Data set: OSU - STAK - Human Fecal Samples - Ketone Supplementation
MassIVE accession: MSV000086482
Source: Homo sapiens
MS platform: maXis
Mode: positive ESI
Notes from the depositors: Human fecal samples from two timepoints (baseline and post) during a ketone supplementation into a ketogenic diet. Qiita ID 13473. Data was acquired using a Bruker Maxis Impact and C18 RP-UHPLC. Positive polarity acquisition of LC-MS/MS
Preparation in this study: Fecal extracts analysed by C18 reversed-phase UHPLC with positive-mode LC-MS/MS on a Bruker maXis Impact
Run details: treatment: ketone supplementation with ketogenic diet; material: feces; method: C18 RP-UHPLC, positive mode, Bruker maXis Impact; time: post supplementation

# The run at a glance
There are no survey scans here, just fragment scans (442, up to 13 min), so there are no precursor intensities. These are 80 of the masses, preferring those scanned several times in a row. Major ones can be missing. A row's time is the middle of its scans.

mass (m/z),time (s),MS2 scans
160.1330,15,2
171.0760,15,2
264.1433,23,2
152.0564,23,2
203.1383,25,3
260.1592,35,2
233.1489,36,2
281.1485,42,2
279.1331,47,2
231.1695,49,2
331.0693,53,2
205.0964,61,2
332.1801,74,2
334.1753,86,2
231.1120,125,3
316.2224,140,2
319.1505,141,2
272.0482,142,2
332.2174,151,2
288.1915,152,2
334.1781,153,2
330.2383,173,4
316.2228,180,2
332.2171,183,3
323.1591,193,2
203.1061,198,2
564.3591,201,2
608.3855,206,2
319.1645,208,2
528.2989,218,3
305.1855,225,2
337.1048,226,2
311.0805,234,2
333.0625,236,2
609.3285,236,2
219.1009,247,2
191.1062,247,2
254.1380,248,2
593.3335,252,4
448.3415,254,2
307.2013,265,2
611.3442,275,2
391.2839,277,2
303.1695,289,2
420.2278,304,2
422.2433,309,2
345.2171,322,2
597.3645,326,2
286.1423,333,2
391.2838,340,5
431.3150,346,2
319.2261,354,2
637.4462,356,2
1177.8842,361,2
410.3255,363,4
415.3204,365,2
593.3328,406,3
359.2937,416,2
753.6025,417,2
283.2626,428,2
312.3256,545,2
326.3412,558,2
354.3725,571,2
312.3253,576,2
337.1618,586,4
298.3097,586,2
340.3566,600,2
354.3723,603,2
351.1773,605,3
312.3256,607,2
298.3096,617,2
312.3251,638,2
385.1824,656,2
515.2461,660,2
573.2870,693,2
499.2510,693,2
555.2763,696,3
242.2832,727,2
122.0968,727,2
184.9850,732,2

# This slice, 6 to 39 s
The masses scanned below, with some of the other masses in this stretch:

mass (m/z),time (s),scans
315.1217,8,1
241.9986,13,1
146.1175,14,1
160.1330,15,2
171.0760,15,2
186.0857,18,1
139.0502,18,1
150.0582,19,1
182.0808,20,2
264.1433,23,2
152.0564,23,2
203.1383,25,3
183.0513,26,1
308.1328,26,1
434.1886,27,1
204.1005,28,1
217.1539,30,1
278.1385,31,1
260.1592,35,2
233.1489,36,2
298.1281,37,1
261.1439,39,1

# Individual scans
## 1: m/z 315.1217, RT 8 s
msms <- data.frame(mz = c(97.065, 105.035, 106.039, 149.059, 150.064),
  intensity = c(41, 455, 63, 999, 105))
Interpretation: Best ion formula, uncertain: C18H19O5+. Another ion of the same compound would help confirm this. (p = 0.52).
Peaks:
- 149.059 C9H9O2+ (C9H10O3 lost)
- 97.065 C6H9O+

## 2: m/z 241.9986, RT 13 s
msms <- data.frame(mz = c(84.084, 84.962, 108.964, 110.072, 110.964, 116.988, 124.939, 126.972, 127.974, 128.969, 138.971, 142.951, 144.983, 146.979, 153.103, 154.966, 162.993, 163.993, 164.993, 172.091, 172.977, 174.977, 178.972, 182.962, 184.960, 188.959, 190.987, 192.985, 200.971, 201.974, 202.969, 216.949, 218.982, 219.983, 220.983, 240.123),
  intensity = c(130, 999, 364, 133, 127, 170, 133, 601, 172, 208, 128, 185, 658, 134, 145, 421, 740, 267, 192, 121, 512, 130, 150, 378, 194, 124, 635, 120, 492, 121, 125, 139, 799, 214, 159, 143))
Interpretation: Likely inorganic or metal-containing ion. (p = 0.80)

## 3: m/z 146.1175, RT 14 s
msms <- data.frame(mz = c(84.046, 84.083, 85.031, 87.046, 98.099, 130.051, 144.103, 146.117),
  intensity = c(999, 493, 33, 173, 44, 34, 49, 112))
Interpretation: Composition C7H16NO2+; not identified further. A better scan would help confirm this. Much of the strong signal is not assigned to this ion.

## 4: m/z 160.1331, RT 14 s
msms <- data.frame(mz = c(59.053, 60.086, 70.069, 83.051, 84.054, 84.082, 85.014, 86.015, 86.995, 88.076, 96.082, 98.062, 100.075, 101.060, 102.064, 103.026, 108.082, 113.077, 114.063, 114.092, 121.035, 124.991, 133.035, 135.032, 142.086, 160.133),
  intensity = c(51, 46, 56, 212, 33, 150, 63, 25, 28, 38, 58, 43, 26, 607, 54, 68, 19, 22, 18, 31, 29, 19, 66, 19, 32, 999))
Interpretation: Composition C8H18NO2+; not identified further. A better scan would help confirm this. (p = 0.98).
Peaks:
- 160.133 C8H18NO2+ precursor
- 114.092 C6H12NO+ (C2H6O lost)
- 101.060 C5H9O2+ (C3H9N lost)
- 100.075 C5H10NO+ (C3H8O lost)
- 88.076 C4H10NO+ (C4H8O lost)

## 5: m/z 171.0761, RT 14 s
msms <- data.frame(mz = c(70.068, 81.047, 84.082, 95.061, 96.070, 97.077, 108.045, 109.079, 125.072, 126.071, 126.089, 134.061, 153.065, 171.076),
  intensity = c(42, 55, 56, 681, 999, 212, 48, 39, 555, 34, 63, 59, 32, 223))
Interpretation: Best ion formula, uncertain: C7H11N2O3+. The call may need more than this one scan.

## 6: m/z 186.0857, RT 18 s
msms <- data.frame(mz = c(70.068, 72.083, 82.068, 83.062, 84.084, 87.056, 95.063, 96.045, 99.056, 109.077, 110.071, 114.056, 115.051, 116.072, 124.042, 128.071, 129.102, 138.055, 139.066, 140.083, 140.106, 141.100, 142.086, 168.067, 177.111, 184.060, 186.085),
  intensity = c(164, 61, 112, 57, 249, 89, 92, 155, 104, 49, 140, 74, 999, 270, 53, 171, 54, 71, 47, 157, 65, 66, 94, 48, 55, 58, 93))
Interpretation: Low-mass fragments fit 110.071 C5H8N3+, 87.056 C3H7N2O+. Formula: undetermined. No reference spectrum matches.

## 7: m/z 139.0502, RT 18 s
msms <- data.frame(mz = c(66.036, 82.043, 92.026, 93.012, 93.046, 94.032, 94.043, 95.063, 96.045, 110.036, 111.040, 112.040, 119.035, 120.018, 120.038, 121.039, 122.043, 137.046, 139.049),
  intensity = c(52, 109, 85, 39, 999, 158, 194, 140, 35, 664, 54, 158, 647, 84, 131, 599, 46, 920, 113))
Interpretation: Likely Urocanic acid, O=C(O)C=Cc1cnc[nH]1 (C6H6N2O2, [M+H]+).

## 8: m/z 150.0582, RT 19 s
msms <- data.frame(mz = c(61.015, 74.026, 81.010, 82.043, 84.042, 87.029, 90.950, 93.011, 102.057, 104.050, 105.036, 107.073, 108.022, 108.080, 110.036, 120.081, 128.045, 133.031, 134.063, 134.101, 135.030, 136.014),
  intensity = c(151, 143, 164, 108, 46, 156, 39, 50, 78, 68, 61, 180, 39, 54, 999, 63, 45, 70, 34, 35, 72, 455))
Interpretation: Best ion formula, uncertain: C5H12NO2S+. Much of the strong signal is not assigned to this ion.

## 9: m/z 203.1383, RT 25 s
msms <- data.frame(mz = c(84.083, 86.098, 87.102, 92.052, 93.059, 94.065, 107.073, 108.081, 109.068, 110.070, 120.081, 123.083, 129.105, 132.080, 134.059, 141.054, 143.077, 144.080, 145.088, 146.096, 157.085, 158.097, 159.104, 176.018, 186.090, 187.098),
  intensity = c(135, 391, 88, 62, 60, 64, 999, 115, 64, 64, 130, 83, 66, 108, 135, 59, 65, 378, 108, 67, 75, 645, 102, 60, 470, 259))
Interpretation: Composition C9H19N2O3+; not identified further. A better scan would help confirm this. Much of the strong signal is not assigned to this ion.

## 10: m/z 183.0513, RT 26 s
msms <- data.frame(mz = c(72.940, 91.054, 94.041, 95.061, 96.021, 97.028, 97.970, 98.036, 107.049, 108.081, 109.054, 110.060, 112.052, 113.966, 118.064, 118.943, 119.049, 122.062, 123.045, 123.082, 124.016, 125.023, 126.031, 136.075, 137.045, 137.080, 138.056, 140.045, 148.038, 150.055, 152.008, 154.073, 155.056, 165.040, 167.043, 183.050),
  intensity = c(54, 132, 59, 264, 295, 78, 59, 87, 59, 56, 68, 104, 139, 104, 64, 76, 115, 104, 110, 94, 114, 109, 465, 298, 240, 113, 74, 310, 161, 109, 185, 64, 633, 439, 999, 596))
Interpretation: C6H7N4O3+; most likely C6H6N4O3 as [M+H]+. No structure assigned.

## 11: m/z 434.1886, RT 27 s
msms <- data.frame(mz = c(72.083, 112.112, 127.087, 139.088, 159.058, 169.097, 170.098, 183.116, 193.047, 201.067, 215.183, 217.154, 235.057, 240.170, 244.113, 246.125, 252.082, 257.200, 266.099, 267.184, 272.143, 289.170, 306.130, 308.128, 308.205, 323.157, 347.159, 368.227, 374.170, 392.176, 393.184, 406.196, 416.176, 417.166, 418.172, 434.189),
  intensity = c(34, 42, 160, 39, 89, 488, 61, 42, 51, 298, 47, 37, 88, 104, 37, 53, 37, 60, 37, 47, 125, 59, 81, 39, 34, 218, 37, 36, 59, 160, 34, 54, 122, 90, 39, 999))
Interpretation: C17H32N5O4S2+; most likely C17H31N5O4S2 as [M+H]+. No structure assigned. A better scan would help confirm this. (p = 0.79).
Peaks:
- 434.189 C17H32N5O4S2+ precursor
- 406.196 C16H32N5O3S2+ (CO lost)
- 323.157 C12H27N4O2S2+ (C5H5NO2 lost)
- 306.130 C12H24N3O2S2+ (C5H8N2O2 lost)
- 289.170 C12H25N4O2S+ (C5H7NO2S lost)
- 272.143 C12H22N3O2S+ (C5H10N2O2S lost)
- 267.184 C10H27N4O2S+ (C7H5NO2S lost)
- 266.099 C9H20N3O2S2+ (C8H12N2O2 lost)
- 252.082 C8H18N3O2S2+ (C9H14N2O2 lost)
- 240.170 C12H22N3O2+ (C5H10N2O2S2 lost)
- 217.154 C10H21N2O3+
- 215.183 C13H27S+
- 201.067 C6H11N5OS+•
- 193.047 C6H13N2OS2+
- 183.116 C14H15+
- 169.097 C8H13N2O2+
- 127.087 C6H11N2O+
- 112.112 C7H14N+

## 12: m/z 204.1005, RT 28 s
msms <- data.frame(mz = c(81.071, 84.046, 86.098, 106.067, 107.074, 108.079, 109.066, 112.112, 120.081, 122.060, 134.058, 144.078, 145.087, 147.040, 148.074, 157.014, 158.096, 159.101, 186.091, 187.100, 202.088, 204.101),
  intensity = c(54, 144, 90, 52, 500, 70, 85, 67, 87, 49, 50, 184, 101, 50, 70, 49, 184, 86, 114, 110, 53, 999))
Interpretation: Composition C12H14NO2+; not identified further. A better scan would help confirm this.

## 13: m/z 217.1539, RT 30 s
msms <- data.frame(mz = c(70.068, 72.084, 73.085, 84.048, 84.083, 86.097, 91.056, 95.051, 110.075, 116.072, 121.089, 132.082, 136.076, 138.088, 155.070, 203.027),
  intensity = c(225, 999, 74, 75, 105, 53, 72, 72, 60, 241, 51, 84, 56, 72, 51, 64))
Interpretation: Composition C10H21N2O3+; not identified further. A better scan would help confirm this. Much of the strong signal is not assigned to this ion.

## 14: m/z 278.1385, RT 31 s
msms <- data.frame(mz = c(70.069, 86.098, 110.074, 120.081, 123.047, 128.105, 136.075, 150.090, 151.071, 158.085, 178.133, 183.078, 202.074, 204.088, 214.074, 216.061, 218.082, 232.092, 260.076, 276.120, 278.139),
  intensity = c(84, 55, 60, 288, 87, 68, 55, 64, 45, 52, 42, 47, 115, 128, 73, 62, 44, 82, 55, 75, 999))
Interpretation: Best ion formula, uncertain: C15H20NO4+. The call may need more than this one scan.

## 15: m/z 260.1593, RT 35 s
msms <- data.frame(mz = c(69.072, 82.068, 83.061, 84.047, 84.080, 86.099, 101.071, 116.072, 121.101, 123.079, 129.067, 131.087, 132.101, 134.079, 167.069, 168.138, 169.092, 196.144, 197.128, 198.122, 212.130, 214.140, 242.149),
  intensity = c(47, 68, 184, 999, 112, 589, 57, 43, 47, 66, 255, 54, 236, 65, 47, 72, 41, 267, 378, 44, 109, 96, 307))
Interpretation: Composition C11H22N3O4+; not identified further. A better scan would help confirm this. Much of the strong signal is not assigned to this ion.

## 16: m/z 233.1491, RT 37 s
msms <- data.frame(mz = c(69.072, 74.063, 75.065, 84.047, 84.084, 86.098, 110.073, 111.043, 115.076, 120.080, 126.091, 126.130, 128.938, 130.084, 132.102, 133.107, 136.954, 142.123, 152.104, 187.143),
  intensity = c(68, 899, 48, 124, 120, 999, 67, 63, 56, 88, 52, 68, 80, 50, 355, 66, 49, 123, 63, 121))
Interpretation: Composition C10H21N2O4+; not identified further. A better scan would help confirm this. Much of the strong signal is not assigned to this ion.

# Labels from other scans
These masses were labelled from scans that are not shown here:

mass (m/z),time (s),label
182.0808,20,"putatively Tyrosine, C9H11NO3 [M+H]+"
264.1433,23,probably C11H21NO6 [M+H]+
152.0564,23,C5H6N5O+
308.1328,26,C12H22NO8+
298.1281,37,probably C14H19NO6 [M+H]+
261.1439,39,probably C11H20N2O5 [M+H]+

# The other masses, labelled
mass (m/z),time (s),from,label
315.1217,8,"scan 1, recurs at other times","tentatively C18H19O5+ (perhaps background, or a peak's tail)"
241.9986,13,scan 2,probably an inorganic or metal-containing ion
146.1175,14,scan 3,probably C7H16NO2+ (the spectrum may be mixed)
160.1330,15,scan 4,probably C8H18NO2+
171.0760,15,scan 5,tentatively C7H11N2O3+
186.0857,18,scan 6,not assigned
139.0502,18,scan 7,"likely Urocanic acid, C6H6N2O2 [M+H]+"
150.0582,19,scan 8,tentatively C5H12NO2S+ (the spectrum may be mixed)
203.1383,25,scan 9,probably C9H19N2O3+ (the spectrum may be mixed)
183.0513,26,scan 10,probably C6H6N4O3 [M+H]+
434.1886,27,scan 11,probably C17H31N5O4S2 [M+H]+
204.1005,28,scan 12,probably C12H14NO2+
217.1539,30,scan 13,probably C10H21N2O3+ (the spectrum may be mixed)
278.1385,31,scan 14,tentatively C15H20NO4+
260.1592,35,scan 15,probably C11H22N3O4+ (the spectrum may be mixed)
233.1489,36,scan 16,probably C10H21N2O4+ (the spectrum may be mixed)